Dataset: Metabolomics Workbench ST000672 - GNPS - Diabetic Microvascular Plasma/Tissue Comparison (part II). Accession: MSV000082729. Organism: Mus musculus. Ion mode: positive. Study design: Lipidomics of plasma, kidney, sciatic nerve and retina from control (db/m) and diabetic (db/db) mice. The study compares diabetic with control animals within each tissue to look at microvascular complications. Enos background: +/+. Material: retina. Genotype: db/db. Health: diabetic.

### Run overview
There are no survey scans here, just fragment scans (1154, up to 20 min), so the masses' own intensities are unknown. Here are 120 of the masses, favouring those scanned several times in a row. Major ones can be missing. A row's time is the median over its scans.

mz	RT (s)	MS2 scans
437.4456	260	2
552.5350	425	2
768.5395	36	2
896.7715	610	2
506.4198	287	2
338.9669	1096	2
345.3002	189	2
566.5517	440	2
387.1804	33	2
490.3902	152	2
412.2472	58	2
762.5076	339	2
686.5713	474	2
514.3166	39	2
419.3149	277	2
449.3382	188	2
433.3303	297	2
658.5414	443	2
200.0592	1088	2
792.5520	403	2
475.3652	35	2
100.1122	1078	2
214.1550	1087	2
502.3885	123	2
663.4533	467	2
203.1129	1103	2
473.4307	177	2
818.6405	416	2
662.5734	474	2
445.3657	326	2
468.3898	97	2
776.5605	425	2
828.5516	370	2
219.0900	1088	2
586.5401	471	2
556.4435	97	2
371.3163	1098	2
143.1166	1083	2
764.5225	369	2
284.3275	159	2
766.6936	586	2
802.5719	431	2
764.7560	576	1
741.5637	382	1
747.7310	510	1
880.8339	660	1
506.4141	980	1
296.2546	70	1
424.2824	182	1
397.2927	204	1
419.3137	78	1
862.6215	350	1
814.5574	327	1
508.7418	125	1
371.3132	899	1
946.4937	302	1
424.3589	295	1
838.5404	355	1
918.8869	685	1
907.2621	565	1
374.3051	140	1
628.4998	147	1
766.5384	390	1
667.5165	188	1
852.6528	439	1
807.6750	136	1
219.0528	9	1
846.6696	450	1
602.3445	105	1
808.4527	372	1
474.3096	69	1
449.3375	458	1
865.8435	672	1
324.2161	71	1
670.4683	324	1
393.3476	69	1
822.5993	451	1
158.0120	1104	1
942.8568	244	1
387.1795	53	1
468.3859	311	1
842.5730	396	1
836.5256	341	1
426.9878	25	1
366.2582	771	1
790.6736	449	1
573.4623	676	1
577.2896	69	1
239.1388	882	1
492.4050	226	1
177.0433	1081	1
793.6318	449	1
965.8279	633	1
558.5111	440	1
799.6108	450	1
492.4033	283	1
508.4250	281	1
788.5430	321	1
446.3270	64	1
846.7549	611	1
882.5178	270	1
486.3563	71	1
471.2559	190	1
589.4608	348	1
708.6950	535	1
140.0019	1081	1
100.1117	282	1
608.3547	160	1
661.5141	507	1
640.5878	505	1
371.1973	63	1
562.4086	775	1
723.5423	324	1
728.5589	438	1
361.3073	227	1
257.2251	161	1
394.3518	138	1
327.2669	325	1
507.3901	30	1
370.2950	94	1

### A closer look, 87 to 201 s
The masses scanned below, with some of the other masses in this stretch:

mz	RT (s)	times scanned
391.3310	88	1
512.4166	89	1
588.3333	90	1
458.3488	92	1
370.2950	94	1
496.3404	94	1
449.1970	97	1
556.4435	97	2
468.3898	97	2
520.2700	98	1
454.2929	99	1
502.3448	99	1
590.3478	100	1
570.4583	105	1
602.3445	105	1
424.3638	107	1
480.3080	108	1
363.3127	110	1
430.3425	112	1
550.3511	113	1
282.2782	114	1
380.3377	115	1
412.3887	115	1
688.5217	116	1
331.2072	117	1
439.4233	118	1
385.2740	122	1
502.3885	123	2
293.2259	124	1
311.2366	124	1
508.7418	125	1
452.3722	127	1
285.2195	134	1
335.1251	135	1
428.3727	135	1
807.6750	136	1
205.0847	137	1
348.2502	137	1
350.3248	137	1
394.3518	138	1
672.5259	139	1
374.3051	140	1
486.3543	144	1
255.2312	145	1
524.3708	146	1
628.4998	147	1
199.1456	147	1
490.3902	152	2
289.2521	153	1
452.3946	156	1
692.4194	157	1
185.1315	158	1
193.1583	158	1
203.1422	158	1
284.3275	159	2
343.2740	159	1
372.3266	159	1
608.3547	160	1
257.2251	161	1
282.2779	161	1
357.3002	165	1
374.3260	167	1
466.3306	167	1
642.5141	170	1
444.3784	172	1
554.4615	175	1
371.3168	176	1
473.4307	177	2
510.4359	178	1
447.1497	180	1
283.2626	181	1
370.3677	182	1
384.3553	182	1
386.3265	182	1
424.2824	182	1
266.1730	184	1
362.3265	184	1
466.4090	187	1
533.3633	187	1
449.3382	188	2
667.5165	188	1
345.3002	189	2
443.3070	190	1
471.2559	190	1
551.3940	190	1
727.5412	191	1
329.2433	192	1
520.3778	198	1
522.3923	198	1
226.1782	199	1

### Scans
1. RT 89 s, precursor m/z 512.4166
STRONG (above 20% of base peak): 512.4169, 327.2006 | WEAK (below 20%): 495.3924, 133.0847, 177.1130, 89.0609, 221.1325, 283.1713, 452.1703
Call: C26H58NO8+; most likely C26H54O8 as [M+NH4]+. No structure assigned. Estimated probability 0.97. Likely class: Organooxygen compounds.
Ranked candidates for C26H54O8 [M+NH4]+:
  Dodecylheptaglycol, CCCCCCCCCCCCOCCOCCOCCOCCOCCOCCOCCO, p=0.14
  CCCCCCCCCCC(C)OCCOCCOCCOCCOCCOCCOCCO (in silico), p=0.07
  CCCCCCCC(CCCC)OCCOCCOCCOCCOCCOCCOCCO, p=0.06
  none of these, p=0.73
Peaks:
  m/z 512.4169 C26H58NO8+ (precursor)
  m/z 495.3924 C26H55O8+ (NH3 lost)
  m/z 327.2006 C14H31O8+
  m/z 177.1130 C8H17O4+
  m/z 89.0609 C4H9O2+

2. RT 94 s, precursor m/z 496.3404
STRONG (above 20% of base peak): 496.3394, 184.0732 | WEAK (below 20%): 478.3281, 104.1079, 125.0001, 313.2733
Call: Level 3: LPC 16:0 | C24H50NO7P | [M+H]+.
Peaks:
  m/z 496.3394 C24H51NO7P+ (precursor)
  m/z 478.3281 C24H49NO6P+ (H2O lost)
  m/z 313.2733 C19H37O3+
  m/z 184.0732 C5H15NO4P+
  m/z 125.0001 C2H6O4P+
  m/z 104.1079 C5H14NO+

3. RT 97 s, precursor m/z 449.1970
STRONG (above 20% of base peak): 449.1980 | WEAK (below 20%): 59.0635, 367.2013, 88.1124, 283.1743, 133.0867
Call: Low-mass fragments fit 133.0867 C6H13O3+, 88.1124 C5H14N+.

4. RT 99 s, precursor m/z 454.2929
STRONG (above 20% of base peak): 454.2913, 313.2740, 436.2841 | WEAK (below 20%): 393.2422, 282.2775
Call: lysophosphatidylethanolamine; LPE 16:0; C21H44NO7P; [M+H]+.
Peaks:
  m/z 454.2913 C21H45NO7P+ (precursor)
  m/z 436.2841 C21H43NO6P+ (H2O lost)
  m/z 393.2422 C19H38O6P+ (C2H7NO lost)
  m/z 313.2740 C19H37O3+

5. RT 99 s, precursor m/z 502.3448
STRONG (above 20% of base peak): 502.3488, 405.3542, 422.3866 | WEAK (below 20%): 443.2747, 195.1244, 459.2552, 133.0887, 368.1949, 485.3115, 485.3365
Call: Precursor loses SO3 to 422.3866.

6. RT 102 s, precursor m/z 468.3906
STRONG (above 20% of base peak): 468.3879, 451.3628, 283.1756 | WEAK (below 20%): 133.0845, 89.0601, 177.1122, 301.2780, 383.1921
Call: [M+NH4]+ of C24H50O7; a weak lead is Hexaethylene glycol monododecyl ether, CCCCCCCCCCCCOCCOCCOCCOCCOCCOCCO or something close to it. Estimated probability 0.51. Likely class: Organooxygen compounds.
Ranked candidates for C24H50O7 [M+NH4]+:
  Hexaethylene glycol monododecyl ether, CCCCCCCCCCCCOCCOCCOCCOCCOCCOCCO, p=0.27
  CCCCCCCCCCC(C)OCCOCCOCCOCCOCCOCCO (in silico), p=0.04
  CCCCCCCC(CCCC)OCCOCCOCCOCCOCCOCCO, p=0.03
  none of these, p=0.66
Peaks:
  m/z 468.3879 C24H54NO7+ (precursor)
  m/z 451.3628 C24H51O7+ (NH3 lost)
  m/z 283.1756 C12H27O7+

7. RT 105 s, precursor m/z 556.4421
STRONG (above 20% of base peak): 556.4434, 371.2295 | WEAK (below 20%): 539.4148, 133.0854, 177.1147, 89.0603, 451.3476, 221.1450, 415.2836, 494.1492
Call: [M+NH4]+ of C28H58O9; a weak lead is Octaethylene glycol monododecyl ether, CCCCCCCCCCCCOCCOCCOCCOCCOCCOCCOCCOCCO or something close to it. Estimated probability 0.51. Likely class: Organooxygen compounds.
Ranked candidates for C28H58O9 [M+NH4]+:
  Octaethylene glycol monododecyl ether, CCCCCCCCCCCCOCCOCCOCCOCCOCCOCCOCCOCCO, p=0.40
  none of these, p=0.60
Peaks:
  m/z 556.4434 C28H62NO9+ (precursor)
  m/z 539.4148 C28H59O9+ (NH3 lost)
  m/z 371.2295 C16H35O9+
  m/z 177.1147 C11H15NO+•
  m/z 133.0854 C6H13O3+
  m/z 89.0603 C4H9O2+

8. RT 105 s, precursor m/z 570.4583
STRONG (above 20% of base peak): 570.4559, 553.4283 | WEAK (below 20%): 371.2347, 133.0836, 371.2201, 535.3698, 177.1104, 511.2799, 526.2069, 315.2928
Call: Best ion formula, uncertain: C29H64NO9+. This scan alone may not settle the call. Estimated probability 0.64.
Ranked candidates for C29H60O9 [M+NH4]+:
  CCCCCCCCCCCC(C)OCCOCCOCCOCCOCCOCCOCCOCCO, p=0.15
  CCCCCCCCCCCCCOCCOCCOCCOCCOCCOCCOCCOCCO, p=0.08
  CC(C)CCCCCCCCCCOCCOCCOCCOCCOCCOCCOCCOCCO, p=0.03
  none of these, p=0.74
Peaks:
  m/z 570.4559 C29H64NO9+ (precursor)
  m/z 553.4283 C29H61O9+ (NH3 lost)

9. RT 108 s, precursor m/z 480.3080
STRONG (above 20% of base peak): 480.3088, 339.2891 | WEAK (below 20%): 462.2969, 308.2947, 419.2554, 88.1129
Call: Fragments are those of a lysophosphatidylethanolamine. Mass fits LPE 18:1, C23H46NO7P, as [M+H]+.
Peaks:
  m/z 480.3088 C23H47NO7P+ (precursor)
  m/z 462.2969 C23H45NO6P+ (H2O lost)
  m/z 419.2554 C21H40O6P+ (C2H7NO lost)
  m/z 339.2891 C21H39O3+
  m/z 308.2947 C20H38NO+
  m/z 88.1129 C5H14N+

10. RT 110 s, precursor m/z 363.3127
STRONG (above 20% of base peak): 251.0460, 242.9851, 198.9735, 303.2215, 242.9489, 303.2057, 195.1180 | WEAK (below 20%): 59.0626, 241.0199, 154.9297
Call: Best ion formula, uncertain: C20H43O5+. This scan alone may not settle the call.

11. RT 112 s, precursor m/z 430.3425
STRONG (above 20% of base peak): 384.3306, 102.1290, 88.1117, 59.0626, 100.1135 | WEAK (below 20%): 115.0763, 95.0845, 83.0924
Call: Low-mass fragments fit 115.0763 C6H11O2+, 102.1290 C6H16N+, 88.1117 C5H14N+.

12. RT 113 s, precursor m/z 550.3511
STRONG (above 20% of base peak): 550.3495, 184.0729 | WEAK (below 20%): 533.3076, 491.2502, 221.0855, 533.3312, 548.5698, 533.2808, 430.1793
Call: The ion is C27H53NO8P+. Estimated probability 0.94. Likely class: Glycerophospholipids. This scan alone may not settle the call.
Ranked candidates for C27H53NO8P [M+H]+:
  CCCCCCCCC=CCCCCCCCC(=O)OC(COC=O)COP(=O)(O)OCC[N+](C)(C)C, p=0.06
  CCCCCCCCC=CCCCCCCCC(=O)OCC(COP(=O)(O)OCC[N+](C)(C)C)OC=O, p=0.05
  none of these, p=0.89
Peaks:
  m/z 550.3495 C27H53NO8P+ (precursor)
  m/z 184.0729 C5H15NO4P+

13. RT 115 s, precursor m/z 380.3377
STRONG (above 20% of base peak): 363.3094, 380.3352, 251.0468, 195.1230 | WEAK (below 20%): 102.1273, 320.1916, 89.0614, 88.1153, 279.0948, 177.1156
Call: [M+NH4]+ of C20H42O5; probably 3,6,9,12-Tetraoxatetracosan-1-ol, CCCCCCCCCCCCOCCOCCOCCOCCO or a near isomer. Estimated probability 0.77. Likely class: Organooxygen compounds.
Peaks:
  m/z 380.3352 C20H46NO5+ (precursor)
  m/z 363.3094 C20H43O5+ (NH3 lost)
  m/z 195.1230 C8H19O5+

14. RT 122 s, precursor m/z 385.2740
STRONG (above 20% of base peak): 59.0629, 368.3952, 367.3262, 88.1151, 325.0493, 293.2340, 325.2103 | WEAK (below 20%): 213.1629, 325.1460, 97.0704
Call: Unassigned.

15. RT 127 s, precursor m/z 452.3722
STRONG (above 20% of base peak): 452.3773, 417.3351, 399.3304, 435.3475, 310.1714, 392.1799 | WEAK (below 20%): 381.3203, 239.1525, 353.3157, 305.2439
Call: Precursor loses NH3 to 435.3475, H2O + NH3 to 417.3351.

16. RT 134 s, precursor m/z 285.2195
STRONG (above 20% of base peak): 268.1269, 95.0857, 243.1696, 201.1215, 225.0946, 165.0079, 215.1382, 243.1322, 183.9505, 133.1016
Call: Low-mass fragments fit 133.1016 C10H13+, 95.0857 C7H11+.

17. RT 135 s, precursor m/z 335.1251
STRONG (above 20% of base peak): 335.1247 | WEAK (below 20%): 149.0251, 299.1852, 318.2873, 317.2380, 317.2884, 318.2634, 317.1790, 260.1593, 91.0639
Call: The ion is C19H20NaO4+. Another ion of the same compound would help confirm this.

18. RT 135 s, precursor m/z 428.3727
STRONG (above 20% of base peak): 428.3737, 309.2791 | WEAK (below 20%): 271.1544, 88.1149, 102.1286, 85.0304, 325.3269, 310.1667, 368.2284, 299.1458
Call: Best ion formula, uncertain: C25H50NO4+. Estimated probability 0.90.
Peaks:
  m/z 428.3737 C25H50NO4+ (precursor)
  m/z 309.2791 C20H37O2+
  m/z 102.1286 C6H16N+

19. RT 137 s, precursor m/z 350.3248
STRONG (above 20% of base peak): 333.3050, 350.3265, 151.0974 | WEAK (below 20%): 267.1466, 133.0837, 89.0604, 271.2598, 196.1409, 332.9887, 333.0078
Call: Best ion formula, uncertain: C19H44NO4+.

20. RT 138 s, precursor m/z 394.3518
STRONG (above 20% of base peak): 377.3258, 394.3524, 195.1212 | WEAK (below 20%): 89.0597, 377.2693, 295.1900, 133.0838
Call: Precursor loses NH3 to 377.3258. Low-mass fragments fit 89.0597 C4H9O2+.

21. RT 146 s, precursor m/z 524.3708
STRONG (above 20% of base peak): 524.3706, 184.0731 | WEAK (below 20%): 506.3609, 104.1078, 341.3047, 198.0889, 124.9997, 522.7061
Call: Fragments are those of a lysophosphatidylcholine. Mass fits LPC 18:0, C26H54NO7P, as [M+H]+.
Peaks:
  m/z 524.3706 C26H55NO7P+ (precursor)
  m/z 506.3609 C26H53NO6P+ (H2O lost)
  m/z 341.3047 C21H41O3+
  m/z 198.0889 C6H17NO4P+
  m/z 184.0731 C5H15NO4P+
  m/z 124.9997 C2H6O4P+
  m/z 104.1078 C5H14NO+

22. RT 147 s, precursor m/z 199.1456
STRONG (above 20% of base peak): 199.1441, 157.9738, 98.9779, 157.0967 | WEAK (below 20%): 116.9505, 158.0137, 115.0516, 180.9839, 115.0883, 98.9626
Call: Unknown.

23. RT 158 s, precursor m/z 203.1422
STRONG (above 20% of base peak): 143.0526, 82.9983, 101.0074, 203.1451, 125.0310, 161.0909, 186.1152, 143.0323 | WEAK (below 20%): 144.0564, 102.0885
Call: Precursor loses NH3 to 186.1152.

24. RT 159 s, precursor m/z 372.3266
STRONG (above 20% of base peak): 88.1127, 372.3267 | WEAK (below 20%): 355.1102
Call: Low-mass fragments fit 88.1127 C5H14N+. Formula candidates: C25H42NO+ 0.87. Top candidate: [M+H]+ of C25H41NO.

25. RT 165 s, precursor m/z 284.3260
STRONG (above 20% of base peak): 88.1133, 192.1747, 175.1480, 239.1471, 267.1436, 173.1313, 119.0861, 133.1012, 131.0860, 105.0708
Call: Unassigned.

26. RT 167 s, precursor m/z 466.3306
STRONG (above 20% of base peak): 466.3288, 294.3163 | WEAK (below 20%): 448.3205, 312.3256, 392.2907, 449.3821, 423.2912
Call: C23H49NO6P+; most likely C23H48NO6P as [M+H]+. No structure assigned. Estimated probability 0.98. Likely class: Glycerophospholipids.
Peaks:
  m/z 466.3288 C23H49NO6P+ (precursor)
  m/z 448.3205 C23H47NO5P+ (H2O lost)
  m/z 392.2907 C20H43NO4P+ (C3H6O2 lost)
  m/z 312.3256 C20H42NO+
  m/z 294.3163 C20H40N+

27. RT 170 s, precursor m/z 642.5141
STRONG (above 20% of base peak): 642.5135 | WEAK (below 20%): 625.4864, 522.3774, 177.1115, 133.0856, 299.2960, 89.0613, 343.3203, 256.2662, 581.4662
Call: [M+NH4]+ of C33H68O10; a weak lead is CCCCCCCCCCCCCCCOCCOCCOCCOCCOCCOCCOCCOCCOCCO or something close to it. Estimated probability 0.58.
Peaks:
  m/z 642.5135 C33H72NO10+ (precursor)
  m/z 625.4864 C33H69O10+ (NH3 lost)
  m/z 581.4662 C31H65O9+ (C2H7NO lost)
  m/z 343.3203 C21H43O3+
  m/z 299.2960 C19H39O2+
  m/z 177.1115 C8H17O4+
  m/z 133.0856 C6H13O3+

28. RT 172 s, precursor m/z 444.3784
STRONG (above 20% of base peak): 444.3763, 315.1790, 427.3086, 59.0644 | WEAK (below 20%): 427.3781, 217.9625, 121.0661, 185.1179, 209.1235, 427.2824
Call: Low-mass fragments fit 121.0661 C8H9O+.

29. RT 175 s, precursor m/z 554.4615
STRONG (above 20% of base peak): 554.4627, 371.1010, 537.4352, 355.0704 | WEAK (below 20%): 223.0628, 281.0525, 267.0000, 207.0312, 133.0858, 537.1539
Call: Precursor loses NH3 to 537.4352.

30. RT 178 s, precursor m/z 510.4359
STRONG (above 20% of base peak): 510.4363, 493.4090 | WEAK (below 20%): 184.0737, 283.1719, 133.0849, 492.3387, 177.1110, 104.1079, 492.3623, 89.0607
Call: Best ion formula, uncertain: C27H60NO7+. The call may need more than this one scan. Estimated probability 0.77.
Ranked candidates for C27H56O7 [M+NH4]+:
  CCCCCCCCCCCCCCCOCCOCCOCCOCCOCCOCCO, p=0.41
  none of these, p=0.59
Peaks:
  m/z 510.4363 C27H60NO7+ (precursor)
  m/z 493.4090 C27H57O7+ (NH3 lost)

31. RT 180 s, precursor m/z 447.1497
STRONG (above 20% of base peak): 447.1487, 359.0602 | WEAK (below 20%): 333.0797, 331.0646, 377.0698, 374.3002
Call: C24H23N4O3S+; most likely C24H22N4O3S as [M+H]+. No structure assigned. Estimated probability 0.80.
Ranked candidates for C24H22N4O3S [M+H]+:
  CCCCCOC(=O)C(C#N)=C1NC(=Nc2nc3ccc(OC)cc3s2)c2ccccc21, p=0.48
  [C-]#[N+]C(C(=O)OCCCCC)=C1NC(=Nc2nc3ccc(OC)cc3s2)c2ccccc21, p=0.07
  none of these, p=0.45
Peaks:
  m/z 447.1487 C24H23N4O3S+ (precursor)
  m/z 377.0698 C19H13N4O3S+ (C5H10 lost)
  m/z 359.0602 C19H11N4O2S+ (C5H12O lost)
  m/z 331.0646 C18H11N4OS+

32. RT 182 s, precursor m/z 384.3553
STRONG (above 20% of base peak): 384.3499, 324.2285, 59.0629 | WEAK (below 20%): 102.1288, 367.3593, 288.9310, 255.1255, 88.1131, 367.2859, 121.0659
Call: Low-mass fragments fit 121.0659 C8H9O+, 102.1288 C6H16N+, 88.1131 C5H14N+.

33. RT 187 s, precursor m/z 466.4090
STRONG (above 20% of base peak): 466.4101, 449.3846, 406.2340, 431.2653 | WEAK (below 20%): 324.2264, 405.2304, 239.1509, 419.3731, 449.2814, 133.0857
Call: Best ion formula, uncertain: C25H56NO6+. This scan alone may not settle the call.

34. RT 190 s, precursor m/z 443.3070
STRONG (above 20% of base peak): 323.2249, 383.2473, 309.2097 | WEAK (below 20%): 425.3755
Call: Formula candidates: C30H39N2O+ 0.25.

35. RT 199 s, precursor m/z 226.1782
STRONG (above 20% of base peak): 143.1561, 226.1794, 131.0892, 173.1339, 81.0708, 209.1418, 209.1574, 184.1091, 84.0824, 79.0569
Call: No confident match or formula.

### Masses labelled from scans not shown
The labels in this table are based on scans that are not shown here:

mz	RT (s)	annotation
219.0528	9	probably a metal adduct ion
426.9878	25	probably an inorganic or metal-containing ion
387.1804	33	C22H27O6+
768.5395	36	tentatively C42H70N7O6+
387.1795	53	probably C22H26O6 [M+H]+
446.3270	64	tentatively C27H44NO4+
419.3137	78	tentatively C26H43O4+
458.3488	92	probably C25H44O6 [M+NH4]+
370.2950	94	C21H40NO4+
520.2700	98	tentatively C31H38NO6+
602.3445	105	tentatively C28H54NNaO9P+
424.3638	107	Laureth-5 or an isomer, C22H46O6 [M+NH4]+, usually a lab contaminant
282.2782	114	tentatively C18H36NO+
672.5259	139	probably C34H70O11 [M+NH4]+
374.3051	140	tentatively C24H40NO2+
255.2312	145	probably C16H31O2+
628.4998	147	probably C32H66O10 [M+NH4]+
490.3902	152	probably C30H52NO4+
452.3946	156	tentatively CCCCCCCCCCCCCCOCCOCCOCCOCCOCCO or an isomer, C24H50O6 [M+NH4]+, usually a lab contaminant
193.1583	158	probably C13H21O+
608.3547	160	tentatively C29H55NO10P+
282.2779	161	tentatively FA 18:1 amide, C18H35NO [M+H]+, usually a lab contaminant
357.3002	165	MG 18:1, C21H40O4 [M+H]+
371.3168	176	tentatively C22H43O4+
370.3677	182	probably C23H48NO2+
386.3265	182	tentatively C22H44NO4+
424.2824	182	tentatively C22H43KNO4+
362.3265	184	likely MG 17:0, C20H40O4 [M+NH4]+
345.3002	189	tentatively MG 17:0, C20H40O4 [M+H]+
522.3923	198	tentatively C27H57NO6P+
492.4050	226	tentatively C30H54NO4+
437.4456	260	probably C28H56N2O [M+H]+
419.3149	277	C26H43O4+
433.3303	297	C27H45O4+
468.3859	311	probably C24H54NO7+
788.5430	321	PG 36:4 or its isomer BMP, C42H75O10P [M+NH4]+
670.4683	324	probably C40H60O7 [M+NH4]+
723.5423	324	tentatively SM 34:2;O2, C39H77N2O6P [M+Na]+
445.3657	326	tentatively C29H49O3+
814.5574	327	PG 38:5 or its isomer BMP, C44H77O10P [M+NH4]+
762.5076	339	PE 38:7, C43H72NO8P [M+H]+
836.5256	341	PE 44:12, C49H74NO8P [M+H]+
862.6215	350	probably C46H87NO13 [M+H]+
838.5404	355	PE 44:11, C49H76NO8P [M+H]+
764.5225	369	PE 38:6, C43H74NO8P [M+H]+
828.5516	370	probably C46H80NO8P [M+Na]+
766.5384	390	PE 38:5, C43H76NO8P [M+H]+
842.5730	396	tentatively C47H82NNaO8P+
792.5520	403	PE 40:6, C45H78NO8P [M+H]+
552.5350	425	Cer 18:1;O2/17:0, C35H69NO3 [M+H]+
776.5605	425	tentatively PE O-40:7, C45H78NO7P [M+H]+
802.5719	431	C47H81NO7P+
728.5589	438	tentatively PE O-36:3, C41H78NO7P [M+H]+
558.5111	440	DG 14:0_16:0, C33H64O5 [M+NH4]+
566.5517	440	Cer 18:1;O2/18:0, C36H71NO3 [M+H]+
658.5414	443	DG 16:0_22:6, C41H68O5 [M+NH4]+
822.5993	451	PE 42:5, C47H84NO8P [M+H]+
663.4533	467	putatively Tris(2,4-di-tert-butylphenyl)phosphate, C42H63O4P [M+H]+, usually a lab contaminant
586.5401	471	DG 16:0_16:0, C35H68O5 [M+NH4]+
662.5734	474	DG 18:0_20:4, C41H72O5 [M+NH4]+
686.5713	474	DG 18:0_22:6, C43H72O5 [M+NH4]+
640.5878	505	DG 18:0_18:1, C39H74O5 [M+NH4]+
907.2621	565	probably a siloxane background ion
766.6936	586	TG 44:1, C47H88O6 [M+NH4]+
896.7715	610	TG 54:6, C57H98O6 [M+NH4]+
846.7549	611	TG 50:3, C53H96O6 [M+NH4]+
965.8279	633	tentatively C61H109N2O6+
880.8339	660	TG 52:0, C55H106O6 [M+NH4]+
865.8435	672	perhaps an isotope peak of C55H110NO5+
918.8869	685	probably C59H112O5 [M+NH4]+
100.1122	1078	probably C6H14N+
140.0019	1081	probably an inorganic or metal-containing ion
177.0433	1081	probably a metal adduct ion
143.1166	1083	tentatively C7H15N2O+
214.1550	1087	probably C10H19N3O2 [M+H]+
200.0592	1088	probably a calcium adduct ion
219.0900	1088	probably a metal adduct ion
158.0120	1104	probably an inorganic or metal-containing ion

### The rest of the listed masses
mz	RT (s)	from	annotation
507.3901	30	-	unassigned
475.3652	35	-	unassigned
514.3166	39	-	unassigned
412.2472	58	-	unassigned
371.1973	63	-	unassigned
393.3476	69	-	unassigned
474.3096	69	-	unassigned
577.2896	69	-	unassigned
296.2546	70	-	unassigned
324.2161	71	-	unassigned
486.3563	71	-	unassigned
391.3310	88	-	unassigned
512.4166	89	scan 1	probably C26H54O8 [M+NH4]+, in a PEG-type series, so probably a contaminant
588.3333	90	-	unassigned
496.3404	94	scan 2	LPC 16:0, C24H50NO7P [M+H]+
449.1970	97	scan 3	unassigned
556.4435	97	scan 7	tentatively Octaethylene glycol monododecyl ether or an isomer, C28H58O9 [M+NH4]+, usually a lab contaminant
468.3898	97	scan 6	tentatively Hexaethylene glycol monododecyl ether or an isomer, C24H50O7 [M+NH4]+, usually a lab contaminant
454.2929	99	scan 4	LPE 16:0, C21H44NO7P [M+H]+
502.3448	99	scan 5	unassigned
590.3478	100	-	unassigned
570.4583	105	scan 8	tentatively C29H64NO9+, in a PEG-type series, so probably a contaminant
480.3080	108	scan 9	LPE 18:1, C23H46NO7P [M+H]+
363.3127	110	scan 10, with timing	probably [M+H]+ of the molecule that gives 380.3377 (likely 3,6,9,12-Tetraoxatetracosan-1-ol or an isomer), usually a lab contaminant
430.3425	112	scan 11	unassigned
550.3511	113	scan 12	probably C27H53NO8P+
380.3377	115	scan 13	likely 3,6,9,12-Tetraoxatetracosan-1-ol or an isomer, C20H42O5 [M+NH4]+, usually a lab contaminant
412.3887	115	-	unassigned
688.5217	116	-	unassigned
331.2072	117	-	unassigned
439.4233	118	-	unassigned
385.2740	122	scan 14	unassigned
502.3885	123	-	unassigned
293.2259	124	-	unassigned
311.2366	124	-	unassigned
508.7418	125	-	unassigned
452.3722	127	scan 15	unassigned
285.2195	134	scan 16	unassigned
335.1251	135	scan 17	probably C19H20NaO4+
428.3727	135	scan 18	tentatively C25H50NO4+
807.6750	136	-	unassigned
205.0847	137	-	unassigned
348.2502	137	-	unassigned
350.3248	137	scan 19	tentatively C19H44NO4+, in a PEG-type series, so probably a contaminant
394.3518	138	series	probably a PEG-type polymer or detergent, in a series with steps of C2H4O
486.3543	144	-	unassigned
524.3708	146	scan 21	LPC 18:0, C26H54NO7P [M+H]+
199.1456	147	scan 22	unassigned
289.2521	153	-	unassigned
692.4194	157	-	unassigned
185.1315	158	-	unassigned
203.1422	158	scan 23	unassigned
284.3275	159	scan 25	unassigned
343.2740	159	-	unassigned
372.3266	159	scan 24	unassigned
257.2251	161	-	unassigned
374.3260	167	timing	probably [M+NH4]+ of the molecule that gives 357.3002 (MG 18:1)
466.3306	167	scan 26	probably C23H48NO6P [M+H]+
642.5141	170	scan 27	tentatively CCCCCCCCCCCCCCCOCCOCCOCCOCCOCCOCCOCCOCCOCCO or an isomer, C33H68O10 [M+NH4]+, usually a lab contaminant
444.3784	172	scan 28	unassigned
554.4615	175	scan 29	unassigned
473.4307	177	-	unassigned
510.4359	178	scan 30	tentatively C27H60NO7+
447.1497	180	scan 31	probably C24H22N4O3S [M+H]+
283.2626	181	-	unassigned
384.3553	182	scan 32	unassigned
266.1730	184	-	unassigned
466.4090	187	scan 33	tentatively C25H56NO6+
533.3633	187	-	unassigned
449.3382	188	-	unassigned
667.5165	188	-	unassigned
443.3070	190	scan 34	unassigned
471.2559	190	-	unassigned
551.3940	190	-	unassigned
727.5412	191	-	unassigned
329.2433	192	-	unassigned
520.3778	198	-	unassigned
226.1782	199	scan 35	unassigned
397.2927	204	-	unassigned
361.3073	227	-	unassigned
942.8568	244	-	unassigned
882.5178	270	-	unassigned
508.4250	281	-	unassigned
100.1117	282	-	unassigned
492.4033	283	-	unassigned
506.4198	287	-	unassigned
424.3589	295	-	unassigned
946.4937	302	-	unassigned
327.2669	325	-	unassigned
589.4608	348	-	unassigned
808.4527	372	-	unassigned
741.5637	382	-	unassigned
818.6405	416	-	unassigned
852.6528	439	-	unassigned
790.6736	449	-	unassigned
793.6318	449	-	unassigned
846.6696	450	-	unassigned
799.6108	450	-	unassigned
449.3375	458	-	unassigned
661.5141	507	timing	probably [M+K]+ of the molecule that gives 640.5878 (DG 18:0_18:1)
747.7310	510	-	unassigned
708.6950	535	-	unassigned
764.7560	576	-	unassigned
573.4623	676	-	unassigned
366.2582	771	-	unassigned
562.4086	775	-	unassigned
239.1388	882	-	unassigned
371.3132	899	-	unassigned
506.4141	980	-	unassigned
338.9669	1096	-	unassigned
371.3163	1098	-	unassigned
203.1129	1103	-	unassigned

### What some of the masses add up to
- At 115 s, 2 masses probably come from one molecule, likely 3,6,9,12-Tetraoxatetracosan-1-ol or an isomer (C20H42O5), usually a lab contaminant: 380.3377 [M+NH4]+ and 363.3127 [M+H]+.
- At 165 s, 2 masses probably come from one molecule, MG 18:1 (C21H40O4): 357.3002 [M+H]+ and 374.3260 [M+NH4]+.
- At 505 s, 2 masses probably come from one molecule, DG 18:0_18:1 (C39H74O5): 640.5878 [M+NH4]+ and 661.5141 [M+K]+.